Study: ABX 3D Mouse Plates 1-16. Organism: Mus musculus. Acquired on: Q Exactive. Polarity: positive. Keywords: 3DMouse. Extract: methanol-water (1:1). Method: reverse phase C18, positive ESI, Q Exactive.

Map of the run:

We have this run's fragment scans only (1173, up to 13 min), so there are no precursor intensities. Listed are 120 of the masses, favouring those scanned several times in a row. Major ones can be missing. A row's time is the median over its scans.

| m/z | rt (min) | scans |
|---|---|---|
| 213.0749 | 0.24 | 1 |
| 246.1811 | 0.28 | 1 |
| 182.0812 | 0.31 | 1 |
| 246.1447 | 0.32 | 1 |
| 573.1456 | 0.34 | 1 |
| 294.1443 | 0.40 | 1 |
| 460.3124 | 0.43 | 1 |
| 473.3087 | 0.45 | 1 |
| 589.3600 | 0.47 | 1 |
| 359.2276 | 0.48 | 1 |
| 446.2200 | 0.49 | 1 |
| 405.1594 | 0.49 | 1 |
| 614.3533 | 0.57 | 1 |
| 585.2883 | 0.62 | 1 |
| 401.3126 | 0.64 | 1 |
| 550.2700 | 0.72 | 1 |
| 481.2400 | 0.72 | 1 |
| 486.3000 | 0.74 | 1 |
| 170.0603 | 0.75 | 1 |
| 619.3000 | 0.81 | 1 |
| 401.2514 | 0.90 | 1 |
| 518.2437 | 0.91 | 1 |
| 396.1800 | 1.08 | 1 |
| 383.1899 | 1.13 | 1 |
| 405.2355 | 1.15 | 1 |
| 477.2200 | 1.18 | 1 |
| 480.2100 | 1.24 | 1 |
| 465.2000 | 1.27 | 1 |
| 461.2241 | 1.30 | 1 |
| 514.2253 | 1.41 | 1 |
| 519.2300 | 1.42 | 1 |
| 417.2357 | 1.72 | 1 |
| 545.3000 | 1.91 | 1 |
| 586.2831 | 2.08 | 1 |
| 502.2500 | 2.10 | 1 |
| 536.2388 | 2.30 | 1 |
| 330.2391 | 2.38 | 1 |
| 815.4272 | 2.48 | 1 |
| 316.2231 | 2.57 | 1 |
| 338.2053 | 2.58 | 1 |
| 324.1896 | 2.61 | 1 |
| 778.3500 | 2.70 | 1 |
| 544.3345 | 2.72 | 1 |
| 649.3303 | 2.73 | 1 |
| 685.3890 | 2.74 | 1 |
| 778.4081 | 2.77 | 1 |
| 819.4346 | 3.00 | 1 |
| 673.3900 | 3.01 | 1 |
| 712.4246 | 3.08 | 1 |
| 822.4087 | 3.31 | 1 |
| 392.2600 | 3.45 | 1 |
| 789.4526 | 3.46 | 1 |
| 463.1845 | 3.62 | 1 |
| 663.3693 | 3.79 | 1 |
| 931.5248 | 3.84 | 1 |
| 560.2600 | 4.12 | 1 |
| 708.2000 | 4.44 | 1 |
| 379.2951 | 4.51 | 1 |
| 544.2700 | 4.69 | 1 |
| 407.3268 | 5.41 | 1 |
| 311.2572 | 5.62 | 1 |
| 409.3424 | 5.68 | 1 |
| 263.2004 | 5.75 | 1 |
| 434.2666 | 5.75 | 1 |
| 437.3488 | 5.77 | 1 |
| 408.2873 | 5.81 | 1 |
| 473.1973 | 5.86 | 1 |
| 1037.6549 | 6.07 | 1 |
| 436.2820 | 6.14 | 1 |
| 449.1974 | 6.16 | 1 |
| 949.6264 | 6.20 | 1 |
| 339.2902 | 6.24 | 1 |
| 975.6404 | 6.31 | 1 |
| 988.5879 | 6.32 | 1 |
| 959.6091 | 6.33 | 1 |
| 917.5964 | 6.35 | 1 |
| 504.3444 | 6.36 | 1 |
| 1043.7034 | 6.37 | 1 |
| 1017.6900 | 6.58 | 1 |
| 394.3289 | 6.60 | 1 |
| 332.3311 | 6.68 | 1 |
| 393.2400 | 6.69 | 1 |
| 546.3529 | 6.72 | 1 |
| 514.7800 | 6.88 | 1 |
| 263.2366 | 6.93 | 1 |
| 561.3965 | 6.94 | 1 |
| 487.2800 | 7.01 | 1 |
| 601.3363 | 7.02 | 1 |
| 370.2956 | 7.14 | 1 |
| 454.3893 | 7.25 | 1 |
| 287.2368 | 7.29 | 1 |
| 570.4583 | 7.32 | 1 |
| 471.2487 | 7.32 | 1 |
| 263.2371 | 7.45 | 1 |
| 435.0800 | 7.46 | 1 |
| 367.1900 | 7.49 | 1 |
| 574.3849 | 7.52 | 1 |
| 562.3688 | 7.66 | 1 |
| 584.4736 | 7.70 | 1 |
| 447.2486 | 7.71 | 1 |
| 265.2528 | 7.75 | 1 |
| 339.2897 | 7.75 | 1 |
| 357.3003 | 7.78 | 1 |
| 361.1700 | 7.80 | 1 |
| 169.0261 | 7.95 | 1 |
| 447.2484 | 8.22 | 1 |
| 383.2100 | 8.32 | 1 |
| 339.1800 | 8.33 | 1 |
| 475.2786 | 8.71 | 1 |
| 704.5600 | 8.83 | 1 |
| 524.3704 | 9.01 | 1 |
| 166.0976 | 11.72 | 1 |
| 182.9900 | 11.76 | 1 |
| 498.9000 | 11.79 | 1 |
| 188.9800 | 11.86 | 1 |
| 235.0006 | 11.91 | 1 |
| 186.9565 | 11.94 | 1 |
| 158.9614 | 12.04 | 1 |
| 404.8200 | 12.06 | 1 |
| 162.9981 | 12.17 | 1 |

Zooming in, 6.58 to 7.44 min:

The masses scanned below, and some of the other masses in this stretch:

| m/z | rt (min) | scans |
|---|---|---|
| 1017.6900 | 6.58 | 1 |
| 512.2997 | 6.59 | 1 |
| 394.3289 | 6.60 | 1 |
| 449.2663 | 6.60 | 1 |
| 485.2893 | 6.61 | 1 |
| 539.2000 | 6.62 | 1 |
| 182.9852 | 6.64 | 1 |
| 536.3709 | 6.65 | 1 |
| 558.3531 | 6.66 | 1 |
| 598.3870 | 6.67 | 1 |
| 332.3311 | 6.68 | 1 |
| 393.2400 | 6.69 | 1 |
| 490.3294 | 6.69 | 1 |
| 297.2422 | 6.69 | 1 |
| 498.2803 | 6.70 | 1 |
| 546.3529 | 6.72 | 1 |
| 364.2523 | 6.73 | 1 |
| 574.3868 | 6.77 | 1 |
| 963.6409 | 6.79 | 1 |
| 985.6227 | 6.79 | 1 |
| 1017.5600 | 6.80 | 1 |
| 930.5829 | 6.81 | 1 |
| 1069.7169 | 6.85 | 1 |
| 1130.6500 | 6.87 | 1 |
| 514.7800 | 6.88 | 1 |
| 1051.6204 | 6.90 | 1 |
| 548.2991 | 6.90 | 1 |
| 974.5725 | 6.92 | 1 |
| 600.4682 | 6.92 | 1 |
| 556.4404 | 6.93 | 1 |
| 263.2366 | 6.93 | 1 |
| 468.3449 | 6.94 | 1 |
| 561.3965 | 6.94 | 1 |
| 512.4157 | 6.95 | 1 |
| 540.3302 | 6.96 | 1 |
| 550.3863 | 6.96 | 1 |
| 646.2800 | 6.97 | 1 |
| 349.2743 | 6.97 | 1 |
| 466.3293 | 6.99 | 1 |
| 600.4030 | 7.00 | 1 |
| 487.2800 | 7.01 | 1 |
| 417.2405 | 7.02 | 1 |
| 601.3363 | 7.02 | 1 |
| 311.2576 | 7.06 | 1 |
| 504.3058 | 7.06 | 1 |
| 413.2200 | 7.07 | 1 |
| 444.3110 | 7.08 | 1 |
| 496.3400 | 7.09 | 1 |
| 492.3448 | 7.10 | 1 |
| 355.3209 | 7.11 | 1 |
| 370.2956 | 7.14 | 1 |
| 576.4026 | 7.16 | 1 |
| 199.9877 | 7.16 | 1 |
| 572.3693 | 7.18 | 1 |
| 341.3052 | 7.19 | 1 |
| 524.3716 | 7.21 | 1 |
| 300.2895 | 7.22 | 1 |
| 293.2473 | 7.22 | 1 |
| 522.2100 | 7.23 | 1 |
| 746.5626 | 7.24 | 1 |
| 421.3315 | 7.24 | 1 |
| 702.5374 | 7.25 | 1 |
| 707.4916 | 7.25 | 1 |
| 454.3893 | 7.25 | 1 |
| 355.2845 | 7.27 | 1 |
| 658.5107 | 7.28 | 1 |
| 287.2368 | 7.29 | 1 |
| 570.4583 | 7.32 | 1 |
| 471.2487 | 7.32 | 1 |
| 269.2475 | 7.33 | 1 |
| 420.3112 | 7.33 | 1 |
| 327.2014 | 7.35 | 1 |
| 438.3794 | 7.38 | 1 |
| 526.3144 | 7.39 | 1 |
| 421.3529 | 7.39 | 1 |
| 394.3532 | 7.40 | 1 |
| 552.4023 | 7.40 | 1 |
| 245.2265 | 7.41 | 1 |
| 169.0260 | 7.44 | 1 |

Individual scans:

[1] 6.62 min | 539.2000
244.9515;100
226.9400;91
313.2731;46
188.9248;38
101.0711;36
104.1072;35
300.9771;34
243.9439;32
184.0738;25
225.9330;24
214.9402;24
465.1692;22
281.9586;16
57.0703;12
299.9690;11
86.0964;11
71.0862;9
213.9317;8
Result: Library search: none. No confident formula. Small ions: 104.1072 C5H14NO+, 101.0711 C4H9N2O+, 86.0964 C5H12N+, 71.0862 C5H11+, 57.0703 C4H9+.

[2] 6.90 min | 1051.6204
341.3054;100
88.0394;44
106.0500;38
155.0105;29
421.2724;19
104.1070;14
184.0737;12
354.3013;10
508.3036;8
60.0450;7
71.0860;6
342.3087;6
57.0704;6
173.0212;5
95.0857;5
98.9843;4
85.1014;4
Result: Ion formula C48H97N2O18P2+; adduct and structure open. Confidence 0.96.
Peak assignments: 57.0704 C4H9+; 60.0450 C2H6NO+; 71.0860 C5H11+; 85.1014 C6H13+; 88.0394 C3H6NO2+; 95.0857 C7H11+; 98.9843 H4O4P+; 104.1070 C5H14NO+; 106.0500 C3H8NO3+; 155.0105 C3H8O5P+; 173.0212 C3H10O6P+; 184.0737 C5H15NO4P+; 341.3054 C21H41O3+; 354.3013 C21H40NO3+; 508.3036 C24H47NO8P+

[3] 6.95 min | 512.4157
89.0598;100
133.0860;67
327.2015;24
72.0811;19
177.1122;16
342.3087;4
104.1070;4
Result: Ion C26H58NO8+, likely [M+NH4]+ of C26H54O8; structure open. Confidence 0.94.
Peak assignments: 89.0598 C4H9O2+; 133.0860 C6H13O3+; 177.1122 C8H17O4+; 327.2015 C14H31O8+

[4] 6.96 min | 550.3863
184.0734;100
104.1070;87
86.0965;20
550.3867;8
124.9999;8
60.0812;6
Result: LPC 20:1, C28H56NO7P, [M+H]+; lysophosphatidylcholine by its class-specific fragments.
Peak assignments: 60.0812 C3H10N+; 86.0965 C5H12N+; 104.1070 C5H14NO+; 124.9999 C2H6O4P+; 184.0734 C5H15NO4P+; 550.3867 C28H57NO7P+ precursor

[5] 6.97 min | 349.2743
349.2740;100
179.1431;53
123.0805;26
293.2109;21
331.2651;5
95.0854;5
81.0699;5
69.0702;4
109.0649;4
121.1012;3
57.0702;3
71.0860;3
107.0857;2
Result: Ion formula C22H37O3+; adduct and structure open. Confidence 0.99.
Peak assignments: 57.0702 C4H9+; 69.0702 C5H9+; 71.0860 C5H11+; 81.0699 C6H9+; 95.0854 C7H11+; 107.0857 C8H11+; 109.0649 C7H9O+; 121.1012 C9H13+; 123.0805 C8H11O+; 179.1431 C12H19O+; 293.2109 C18H29O3+ (loss of C4H8); 349.2740 C22H37O3+ precursor

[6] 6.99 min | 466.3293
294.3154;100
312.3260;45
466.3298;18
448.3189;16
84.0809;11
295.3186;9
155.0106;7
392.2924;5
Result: Ion C23H49NO6P+, likely [M+H]+ of C23H48NO6P; structure open. Confidence 0.96.
Peak assignments: 84.0809 C5H10N+; 155.0106 C3H8O5P+; 294.3154 C20H40N+; 312.3260 C20H42NO+; 392.2924 C20H43NO4P+ (loss of C3H6O2); 448.3189 C23H47NO5P+ (loss of H2O); 466.3298 C23H49NO6P+ precursor

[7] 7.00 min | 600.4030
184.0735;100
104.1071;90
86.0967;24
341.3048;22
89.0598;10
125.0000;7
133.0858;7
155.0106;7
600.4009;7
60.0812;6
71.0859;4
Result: lysophosphatidylcholine; LPC 24:4; C32H58NO7P; [M+H]+. The chain is known only by its carbons and double bonds.
Peak assignments: 60.0812 C3H10N+; 71.0859 C5H11+; 86.0967 C5H12N+; 104.1071 C5H14NO+; 125.0000 C2H6O4P+; 155.0106 C3H8O5P+; 184.0735 C5H15NO4P+; 341.3048 C21H41O3+; 600.4009 C32H59NO7P+ precursor

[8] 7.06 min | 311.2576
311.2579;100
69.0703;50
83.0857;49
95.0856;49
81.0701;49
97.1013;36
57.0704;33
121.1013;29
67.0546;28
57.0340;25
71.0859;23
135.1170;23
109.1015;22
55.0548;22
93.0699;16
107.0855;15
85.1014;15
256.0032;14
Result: MG 16:1, C19H36O4, [M+H-H2O]+ (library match).
Peak assignments: 55.0548 C4H7+; 57.0340 C3H5O+; 57.0704 C4H9+; 67.0546 C5H7+; 69.0703 C5H9+; 71.0859 C5H11+; 81.0701 C6H9+; 83.0857 C6H11+; 85.1014 C6H13+; 93.0699 C7H9+; 95.0856 C7H11+; 97.1013 C7H13+; 107.0855 C8H11+; 109.1015 C8H13+; 121.1013 C9H13+; 135.1170 C10H15+; 311.2579 C19H35O3+ precursor

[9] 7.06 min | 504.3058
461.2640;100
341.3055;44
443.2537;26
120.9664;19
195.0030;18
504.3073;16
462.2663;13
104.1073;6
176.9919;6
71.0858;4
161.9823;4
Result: [M+Na]+ of LPE 18:0, C23H48NO7P; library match, given at the level the spectrum supports. Branching and the place of the chain on the backbone are not determined.
Peak assignments: 176.9919 C3H7NaO5P+; 195.0030 C3H9NaO6P+; 341.3055 C21H41O3+; 443.2537 C21H41NaO6P+ (loss of C2H7NO); 461.2640 C21H43NaO7P+ (loss of C2H5N); 504.3073 C23H48NNaO7P+ precursor

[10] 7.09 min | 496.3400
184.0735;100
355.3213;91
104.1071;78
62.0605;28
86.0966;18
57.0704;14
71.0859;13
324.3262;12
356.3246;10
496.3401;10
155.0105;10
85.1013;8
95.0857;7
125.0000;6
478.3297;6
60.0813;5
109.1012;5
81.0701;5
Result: Ion formula C24H51NO7P+; adduct and structure open. Confidence 1.00. Class: Glycerophospholipids.
Peak assignments: 57.0704 C4H9+; 60.0813 C3H10N+; 62.0605 C2H8NO+; 71.0859 C5H11+; 81.0701 C6H9+; 85.1013 C6H13+; 86.0966 C5H12N+; 95.0857 C7H11+; 104.1071 C5H14NO+; 109.1012 C8H13+; 125.0000 C2H6O4P+; 155.0105 C3H8O5P+; 184.0735 C5H15NO4P+; 324.3262 C21H42NO+; 355.3213 C22H43O3+; 478.3297 C24H49NO6P+ (loss of H2O); 496.3401 C24H51NO7P+ precursor

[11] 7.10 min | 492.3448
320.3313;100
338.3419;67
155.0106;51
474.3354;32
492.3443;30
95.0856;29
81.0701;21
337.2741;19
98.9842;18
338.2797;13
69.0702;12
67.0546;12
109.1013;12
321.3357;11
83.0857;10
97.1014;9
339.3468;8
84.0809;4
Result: [M+H]+ of LPE O-20:2, C25H50NO6P. Confidence 0.92.
Peak assignments: 67.0546 C5H7+; 69.0702 C5H9+; 81.0701 C6H9+; 83.0857 C6H11+; 84.0809 C5H10N+; 95.0856 C7H11+; 97.1014 C7H13+; 98.9842 H4O4P+; 109.1013 C8H13+; 155.0106 C3H8O5P+; 320.3313 C22H42N+; 337.2741 C21H37O3+; 338.3419 C22H44NO+; 474.3354 C25H49NO5P+ (loss of H2O); 492.3443 C25H51NO6P+ precursor

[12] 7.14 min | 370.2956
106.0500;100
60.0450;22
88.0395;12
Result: Ion formula C21H40NO4+; adduct and structure open. Confidence 1.00.
Peak assignments: 60.0450 C2H6NO+; 88.0395 C3H6NO2+; 106.0500 C3H8NO3+

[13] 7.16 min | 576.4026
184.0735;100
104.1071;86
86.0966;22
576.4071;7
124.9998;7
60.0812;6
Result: Level 3: LPC 22:2 | C30H58NO7P | [M+H]+.
Peak assignments: 60.0812 C3H10N+; 86.0966 C5H12N+; 104.1071 C5H14NO+; 124.9998 C2H6O4P+; 184.0735 C5H15NO4P+; 576.4071 C30H59NO7P+ precursor

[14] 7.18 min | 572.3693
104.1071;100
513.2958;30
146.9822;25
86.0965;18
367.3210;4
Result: Ion C28H56NNaO7P+, likely [M+Na]+ of C28H56NO7P; structure open. Confidence 0.98.
Peak assignments: 86.0965 C5H12N+; 104.1071 C5H14NO+; 146.9822 C2H5NaO4P+; 367.3210 C23H43O3+; 513.2958 C25H47NaO7P+ (loss of C3H9N)

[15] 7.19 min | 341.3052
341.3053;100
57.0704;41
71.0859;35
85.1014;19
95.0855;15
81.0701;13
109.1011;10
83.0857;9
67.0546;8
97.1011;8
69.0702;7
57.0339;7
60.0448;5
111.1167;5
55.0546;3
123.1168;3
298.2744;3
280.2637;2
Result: Ion formula C21H41O3+; adduct and structure open. Confidence 1.00. Class: Glycerolipids.
Peak assignments: 55.0546 C4H7+; 57.0339 C3H5O+; 57.0704 C4H9+; 67.0546 C5H7+; 69.0702 C5H9+; 71.0859 C5H11+; 81.0701 C6H9+; 83.0857 C6H11+; 85.1014 C6H13+; 95.0855 C7H11+; 97.1011 C7H13+; 109.1011 C8H13+; 111.1167 C8H15+; 123.1168 C9H15+; 341.3053 C21H41O3+ precursor

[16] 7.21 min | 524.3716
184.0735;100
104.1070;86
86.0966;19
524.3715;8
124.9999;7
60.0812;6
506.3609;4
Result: lysophosphatidylcholine; LPC 18:0; C26H54NO7P; [M+H]+. Branching and the place of the chain on the backbone are not determined.
Peak assignments: 60.0812 C3H10N+; 86.0966 C5H12N+; 104.1070 C5H14NO+; 124.9999 C2H6O4P+; 184.0735 C5H15NO4P+; 506.3609 C26H53NO6P+ (loss of H2O); 524.3715 C26H55NO7P+ precursor

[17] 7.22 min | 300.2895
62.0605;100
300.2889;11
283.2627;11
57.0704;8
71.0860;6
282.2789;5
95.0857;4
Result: Palmitoylethanolamide, C18H37NO2, [M+H]+, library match (level 2). SMILES CCCCCCCCCCCCCCCC(=O)NCCO Lipid shorthand: NAE 16:0. Chain isomers are possible.
Peak assignments: 57.0704 C4H9+; 62.0605 C2H8NO+; 71.0860 C5H11+; 95.0857 C7H11+; 282.2789 C18H36NO+ (loss of H2O); 283.2627 C18H35O2+ (loss of NH3); 300.2889 C18H38NO2+ precursor

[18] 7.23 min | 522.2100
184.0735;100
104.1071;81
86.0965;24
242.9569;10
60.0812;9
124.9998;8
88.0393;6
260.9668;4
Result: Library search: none. Tentative formulas, best first: C22H37NO11P+ 0.26. Small ions: 104.1071 C5H14NO+, 88.0393 C3H6NO2+, 86.0965 C5H12N+, 60.0812 C3H10N+.

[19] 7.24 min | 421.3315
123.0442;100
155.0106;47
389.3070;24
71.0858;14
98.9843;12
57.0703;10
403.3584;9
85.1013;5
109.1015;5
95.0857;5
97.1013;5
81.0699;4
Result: Ion C26H45O4+, likely [M+H]+ of C26H44O4; structure open. Confidence 0.92.
Peak assignments: 57.0703 C4H9+; 71.0858 C5H11+; 81.0699 C6H9+; 85.1013 C6H13+; 95.0857 C7H11+; 97.1013 C7H13+; 109.1015 C8H13+; 123.0442 C7H7O2+; 389.3070 C25H41O3+ (loss of CH4O)

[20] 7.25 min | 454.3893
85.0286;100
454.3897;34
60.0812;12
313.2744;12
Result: Ion formula C27H52NO4+; adduct and structure open. Confidence 0.96.
Peak assignments: 60.0812 C3H10N+; 85.0286 C4H5O2+; 313.2744 C19H37O3+; 454.3897 C27H52NO4+ precursor

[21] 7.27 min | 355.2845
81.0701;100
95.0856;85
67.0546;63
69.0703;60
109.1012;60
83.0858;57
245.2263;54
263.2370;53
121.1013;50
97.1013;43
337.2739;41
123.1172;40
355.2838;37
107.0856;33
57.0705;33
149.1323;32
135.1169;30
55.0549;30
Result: Ion C21H39O4+, likely [M+H]+ of C21H38O4; structure open. Confidence 0.95.
Peak assignments: 55.0549 C4H7+; 57.0705 C4H9+; 67.0546 C5H7+; 69.0703 C5H9+; 81.0701 C6H9+; 83.0858 C6H11+; 95.0856 C7H11+; 97.1013 C7H13+; 107.0856 C8H11+; 109.1012 C8H13+; 121.1013 C9H13+; 123.1172 C9H15+; 135.1169 C10H15+; 149.1323 C11H17+; 245.2263 C18H29+; 263.2370 C18H31O+ (loss of C3H8O3); 337.2739 C21H37O3+ (loss of H2O); 355.2838 C21H39O4+ precursor

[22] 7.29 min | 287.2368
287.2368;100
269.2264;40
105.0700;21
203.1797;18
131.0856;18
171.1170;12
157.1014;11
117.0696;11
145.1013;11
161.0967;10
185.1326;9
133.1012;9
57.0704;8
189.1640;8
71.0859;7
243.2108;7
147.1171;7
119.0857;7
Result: Ion formula C20H31O+; adduct and structure open. Confidence 1.00.
Peak assignments: 57.0704 C4H9+; 71.0859 C5H11+; 105.0700 C8H9+; 117.0696 C9H9+; 119.0857 C9H11+; 131.0856 C10H11+; 133.1012 C10H13+; 145.1013 C11H13+; 147.1171 C11H15+; 157.1014 C12H13+; 161.0967 C11H13O+; 171.1170 C13H15+; 185.1326 C14H17+; 189.1640 C14H21+ (loss of C6H10O); 203.1797 C15H23+ (loss of C5H8O); 243.2108 C18H27+ (loss of C2H4O); 269.2264 C20H29+ (loss of H2O); 287.2368 C20H31O+ precursor

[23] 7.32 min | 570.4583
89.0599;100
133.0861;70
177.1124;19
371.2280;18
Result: Ion C29H64NO9+, likely [M+NH4]+ of C29H60O9; structure open. Confidence 0.96.
Possible structures for C29H60O9 [M+NH4]+ (probability): CCCCCCCCCCCC(C)OCCOCCOCCOCCOCCOCCOCCOCCO: 26%; CCCCCCCCCCCCCOCCOCCOCCOCCOCCOCCOCCOCCO: 14%; CCCCCCCCCCC(CC)OCCOCCOCCOCCOCCOCCOCCOCCO (in silico): 4%; CCCCCCC(CCCCCC)OCCOCCOCCOCCOCCOCCOCCOCCO (in silico): 3%; something else: 53%
Peak assignments: 89.0599 C4H9O2+; 133.0861 C6H13O3+; 177.1124 C8H17O4+; 371.2280 C16H35O9+

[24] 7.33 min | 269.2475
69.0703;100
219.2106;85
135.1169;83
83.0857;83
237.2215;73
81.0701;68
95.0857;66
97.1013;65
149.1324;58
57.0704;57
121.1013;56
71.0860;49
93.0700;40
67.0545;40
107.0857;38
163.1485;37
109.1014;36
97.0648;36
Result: Ion formula C17H33O2+; adduct and structure open. Confidence 1.00.
Possible structures for C17H34O3 [M+H-H2O]+ (probability): methyl 7-hydroxyhexadecanoate, CCCCCCCCCC(O)CCCCCC(=O)OC: 7%; methyl 10-hydroxyhexadecanoate, CCCCCCC(O)CCCCCCCCC(=O)OC: 7%; methyl 8-hydroxyhexadecanoate, CCCCCCCCC(O)CCCCCCC(=O)OC: 6%; methyl 6-hydroxyhexadecanoate, CCCCCCCCCCC(O)CCCCC(=O)OC: 5%; methyl 9-hydroxyhexadecanoate, CCCCCCCC(O)CCCCCCCC(=O)OC: 3%; something else: 72%
Peak assignments: 57.0704 C4H9+; 67.0545 C5H7+; 69.0703 C5H9+; 71.0860 C5H11+; 81.0701 C6H9+; 83.0857 C6H11+; 93.0700 C7H9+; 95.0857 C7H11+; 97.0648 C6H9O+; 97.1013 C7H13+; 107.0857 C8H11+; 109.1014 C8H13+; 121.1013 C9H13+; 135.1169 C10H15+; 219.2106 C16H27+; 237.2215 C16H29O+ (loss of CH4O)

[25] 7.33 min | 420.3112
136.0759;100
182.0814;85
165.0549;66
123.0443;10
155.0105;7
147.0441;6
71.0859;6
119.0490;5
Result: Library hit: Tyr-C16:0; C25H41NO4; [M+H]+; CCCCCCCCCCCCCCCC(=O)NC(Cc1ccc(O)cc1)C(=O)O. Chain, branch and double-bond positions are not determined.
Peak assignments: 71.0859 C5H11+; 119.0490 C8H7O+; 123.0443 C7H7O2+; 136.0759 C8H10NO+; 147.0441 C9H7O2+; 165.0549 C9H9O3+; 182.0814 C9H12NO3+

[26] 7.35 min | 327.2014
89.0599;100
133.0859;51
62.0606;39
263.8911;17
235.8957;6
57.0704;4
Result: heptaethylene glycol, OCCOCCOCCOCCOCCOCCOCCO; C14H30O8, [M+H]+. No standard was run. Confidence 0.97.
Possible structures for C14H30O8 [M+H]+ (probability): heptaethylene glycol, OCCOCCOCCOCCOCCOCCOCCO: 97%; something else: 3%
Peak assignments: 57.0704 C4H9+; 89.0599 C4H9O2+ from *CCOCCO; 133.0859 C6H13O3+ from *CCOCCOCCO

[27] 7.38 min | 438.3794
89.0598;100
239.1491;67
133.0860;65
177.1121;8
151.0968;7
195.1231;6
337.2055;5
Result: Ion C23H52NO6+, likely [M+NH4]+ of C23H48O6; structure open. Confidence 0.97.
Possible structures for C23H48O6 [M+NH4]+ (probability): 2-[2-[2-[2-(2-tridecoxyethoxy)ethoxy]ethoxy]ethoxy]ethanol, CCCCCCCCCCCCCOCCOCCOCCOCCOCCO: 14%; CCCCCCCCCCCC(C)OCCOCCOCCOCCOCCO (in silico): 9%; CCCCCCCC(CCCCC)OCCOCCOCCOCCOCCO: 3%; something else: 74%
Peak assignments: 151.0968 C6H15O4+; 195.1231 C8H19O5+; 239.1491 C10H23O6+

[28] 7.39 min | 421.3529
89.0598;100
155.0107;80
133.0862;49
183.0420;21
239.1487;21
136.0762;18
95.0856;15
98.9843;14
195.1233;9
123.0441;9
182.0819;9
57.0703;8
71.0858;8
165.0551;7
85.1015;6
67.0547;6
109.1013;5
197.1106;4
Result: Ion C23H49O6+, likely [M+H]+ of C23H48O6; structure open. Confidence 0.92.
Possible structures for C23H48O6 [M+H]+ (probability): 2-[2-[2-[2-(2-tridecoxyethoxy)ethoxy]ethoxy]ethoxy]ethanol, CCCCCCCCCCCCCOCCOCCOCCOCCOCCO: 12%; CCCCCCCCCCCC(C)OCCOCCOCCOCCOCCO (in silico): 3%; something else: 85%
Peak assignments: 57.0703 C4H9+; 67.0547 C5H7+; 71.0858 C5H11+; 85.1015 C6H13+; 95.0856 C7H11+; 109.1013 C8H13+; 123.0441 C7H7O2+; 195.1233 C8H19O5+; 239.1487 C10H23O6+

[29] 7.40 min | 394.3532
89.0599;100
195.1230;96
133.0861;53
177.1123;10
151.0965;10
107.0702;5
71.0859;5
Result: Ion C21H48NO5+, likely [M+NH4]+ of C21H44O5; structure open. Confidence 0.98.
Possible structures for C21H44O5 [M+NH4]+ (probability): 2-[2-[2-(2-tridecoxyethoxy)ethoxy]ethoxy]ethanol, CCCCCCCCCCCCCOCCOCCOCCOCCO: 13%; 2-[2-[2-(2-tridecan-7-yloxyethoxy)ethoxy]ethoxy]ethanol, CCCCCCC(CCCCCC)OCCOCCOCCOCCO: 6%; CCCCCCCCCCCC(C)OCCOCCOCCOCCO (in silico): 4%; something else: 77%
Peak assignments: 71.0859 C5H11+; 107.0702 C4H11O3+; 151.0965 C6H15O4+; 195.1230 C8H19O5+

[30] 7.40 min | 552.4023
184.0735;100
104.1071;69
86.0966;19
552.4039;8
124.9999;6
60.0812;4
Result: Level 3: LPC 20:0 | C28H58NO7P | [M+H]+. The spectrum gives chain length, not branching or attachment site.
Peak assignments: 60.0812 C3H10N+; 86.0966 C5H12N+; 104.1071 C5H14NO+; 124.9999 C2H6O4P+; 184.0735 C5H15NO4P+; 552.4039 C28H59NO7P+ precursor

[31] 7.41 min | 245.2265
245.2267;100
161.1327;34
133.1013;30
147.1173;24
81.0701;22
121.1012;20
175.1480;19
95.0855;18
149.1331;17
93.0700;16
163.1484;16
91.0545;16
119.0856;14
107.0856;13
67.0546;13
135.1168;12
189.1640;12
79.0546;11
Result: Precursor ion composition C18H29+; no structure assigned.
Peak assignments: 67.0546 C5H7+; 79.0546 C6H7+; 81.0701 C6H9+; 91.0545 C7H7+; 93.0700 C7H9+; 95.0855 C7H11+; 107.0856 C8H11+; 119.0856 C9H11+; 121.1012 C9H13+; 133.1013 C10H13+; 135.1168 C10H15+; 147.1173 C11H15+ (loss of C7H14); 149.1331 C11H17+ (loss of C7H12); 161.1327 C12H17+ (loss of C6H12); 163.1484 C12H19+ (loss of C6H10); 175.1480 C13H19+ (loss of C5H10); 189.1640 C14H21+ (loss of C4H8); 245.2267 C18H29+ precursor

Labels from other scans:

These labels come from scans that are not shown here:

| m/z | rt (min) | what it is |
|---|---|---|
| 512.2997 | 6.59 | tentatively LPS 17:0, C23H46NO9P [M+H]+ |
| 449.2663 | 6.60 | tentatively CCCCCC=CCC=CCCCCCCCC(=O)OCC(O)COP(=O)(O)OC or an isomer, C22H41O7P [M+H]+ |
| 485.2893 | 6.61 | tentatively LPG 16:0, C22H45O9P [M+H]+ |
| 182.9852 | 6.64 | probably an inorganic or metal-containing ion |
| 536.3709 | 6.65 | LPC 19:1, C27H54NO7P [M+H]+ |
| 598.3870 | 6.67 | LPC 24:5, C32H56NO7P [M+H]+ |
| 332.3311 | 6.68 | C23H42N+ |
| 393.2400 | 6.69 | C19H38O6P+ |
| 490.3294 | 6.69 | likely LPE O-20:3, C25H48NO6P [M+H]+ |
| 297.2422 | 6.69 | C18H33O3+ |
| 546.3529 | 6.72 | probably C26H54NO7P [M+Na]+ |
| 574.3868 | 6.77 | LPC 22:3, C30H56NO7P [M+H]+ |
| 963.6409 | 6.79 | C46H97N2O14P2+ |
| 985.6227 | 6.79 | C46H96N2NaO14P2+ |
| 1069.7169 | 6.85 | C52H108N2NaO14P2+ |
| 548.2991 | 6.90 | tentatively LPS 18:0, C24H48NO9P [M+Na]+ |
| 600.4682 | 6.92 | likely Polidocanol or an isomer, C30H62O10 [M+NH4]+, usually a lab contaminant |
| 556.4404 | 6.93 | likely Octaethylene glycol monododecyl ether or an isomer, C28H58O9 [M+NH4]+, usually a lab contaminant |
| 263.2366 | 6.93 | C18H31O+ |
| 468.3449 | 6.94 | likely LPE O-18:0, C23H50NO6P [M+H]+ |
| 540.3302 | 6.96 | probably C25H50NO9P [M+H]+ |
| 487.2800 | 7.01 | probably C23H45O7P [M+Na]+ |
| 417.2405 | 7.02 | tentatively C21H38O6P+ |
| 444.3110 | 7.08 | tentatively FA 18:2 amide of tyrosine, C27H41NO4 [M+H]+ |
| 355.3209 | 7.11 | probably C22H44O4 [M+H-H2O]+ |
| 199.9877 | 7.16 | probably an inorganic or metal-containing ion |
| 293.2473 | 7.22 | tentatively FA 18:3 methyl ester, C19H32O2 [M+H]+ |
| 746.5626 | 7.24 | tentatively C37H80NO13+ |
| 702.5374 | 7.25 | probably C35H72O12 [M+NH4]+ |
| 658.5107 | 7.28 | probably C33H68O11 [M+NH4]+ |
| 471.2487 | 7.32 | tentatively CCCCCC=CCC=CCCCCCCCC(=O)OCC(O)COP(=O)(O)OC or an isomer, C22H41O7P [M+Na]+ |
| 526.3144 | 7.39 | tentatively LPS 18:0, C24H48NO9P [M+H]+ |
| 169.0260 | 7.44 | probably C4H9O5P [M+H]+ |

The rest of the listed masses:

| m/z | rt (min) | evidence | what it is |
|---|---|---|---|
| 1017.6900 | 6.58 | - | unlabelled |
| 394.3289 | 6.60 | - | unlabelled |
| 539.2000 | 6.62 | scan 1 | unlabelled |
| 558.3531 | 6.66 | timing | probably [M+Na]+ of the molecule that gives 536.3709 (LPC 19:1) |
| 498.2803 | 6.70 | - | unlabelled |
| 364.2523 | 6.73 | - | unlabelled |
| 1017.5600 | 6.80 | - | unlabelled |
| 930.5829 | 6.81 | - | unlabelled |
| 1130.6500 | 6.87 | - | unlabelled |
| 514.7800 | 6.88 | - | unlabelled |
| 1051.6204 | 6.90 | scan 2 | C48H97N2O18P2+ |
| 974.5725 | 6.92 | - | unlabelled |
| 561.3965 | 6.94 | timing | probably [M+Na]+ of the molecule that gives 556.4404 (likely Octaethylene glycol monododecyl ether or an isomer), usually a lab contaminant |
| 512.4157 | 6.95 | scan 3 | probably C26H54O8 [M+NH4]+ |
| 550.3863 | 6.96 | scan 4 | LPC 20:1, C28H56NO7P [M+H]+ |
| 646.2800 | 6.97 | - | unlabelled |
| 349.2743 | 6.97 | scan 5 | C22H37O3+ |
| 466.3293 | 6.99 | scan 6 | probably C23H48NO6P [M+H]+ |
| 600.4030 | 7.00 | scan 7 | LPC 24:4, C32H58NO7P [M+H]+ |
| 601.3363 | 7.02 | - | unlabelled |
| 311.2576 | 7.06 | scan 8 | putatively MG 16:1, C19H36O4 [M+H-H2O]+ |
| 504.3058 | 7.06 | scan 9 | putatively LPE 18:0, C23H48NO7P [M+Na]+ |
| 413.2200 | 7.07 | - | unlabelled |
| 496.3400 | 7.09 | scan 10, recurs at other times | C24H51NO7P+ (perhaps background, or a peak's tail) |
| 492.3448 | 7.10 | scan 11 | LPE O-20:2, C25H50NO6P [M+H]+ |
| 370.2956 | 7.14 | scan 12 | C21H40NO4+ |
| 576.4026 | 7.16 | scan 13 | LPC 22:2, C30H58NO7P [M+H]+ |
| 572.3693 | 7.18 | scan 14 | probably C28H56NO7P [M+Na]+ |
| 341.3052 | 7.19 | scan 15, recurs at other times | C21H41O3+ (perhaps background, or a peak's tail) |
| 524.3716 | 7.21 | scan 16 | LPC 18:0, C26H54NO7P [M+H]+ |
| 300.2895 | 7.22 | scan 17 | putatively Palmitoylethanolamide or an isomer, C18H37NO2 [M+H]+ |
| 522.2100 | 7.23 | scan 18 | unlabelled |
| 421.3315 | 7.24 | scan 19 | probably C26H44O4 [M+H]+ |
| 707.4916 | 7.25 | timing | probably [M+Na]+ of the molecule that gives 702.5374 (C35H72O12) |
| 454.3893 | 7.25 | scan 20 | C27H52NO4+ |
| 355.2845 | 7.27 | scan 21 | probably C21H38O4 [M+H]+ |
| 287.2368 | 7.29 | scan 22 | C20H31O+ |
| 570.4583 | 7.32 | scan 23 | probably C29H60O9 [M+NH4]+ |
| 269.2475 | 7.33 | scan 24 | C17H33O2+ |
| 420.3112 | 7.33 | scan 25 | putatively Tyr-C16:0 or an isomer, C25H41NO4 [M+H]+ |
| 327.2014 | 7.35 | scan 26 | heptaethylene glycol, C14H30O8 [M+H]+, usually a lab contaminant |
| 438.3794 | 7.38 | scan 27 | probably C23H48O6 [M+NH4]+ |
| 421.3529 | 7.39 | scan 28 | probably C23H48O6 [M+H]+ |
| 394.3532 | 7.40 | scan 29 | probably C21H44O5 [M+NH4]+ |
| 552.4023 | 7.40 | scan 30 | LPC 20:0, C28H58NO7P [M+H]+ |
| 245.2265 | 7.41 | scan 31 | C18H29+ |

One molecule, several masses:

- At 6.65 min, 2 masses probably come from one molecule, LPC 19:1 (C27H54NO7P): 536.3709 [M+H]+ and 558.3531 [M+Na]+.
- At 6.93 min, 2 masses probably come from one molecule, likely Octaethylene glycol monododecyl ether or an isomer (C28H58O9), usually a lab contaminant: 556.4404 [M+NH4]+ and 561.3965 [M+Na]+.
- At 7.25 min, 2 masses probably come from one molecule, C35H72O12: 702.5374 [M+NH4]+ and 707.4916 [M+Na]+.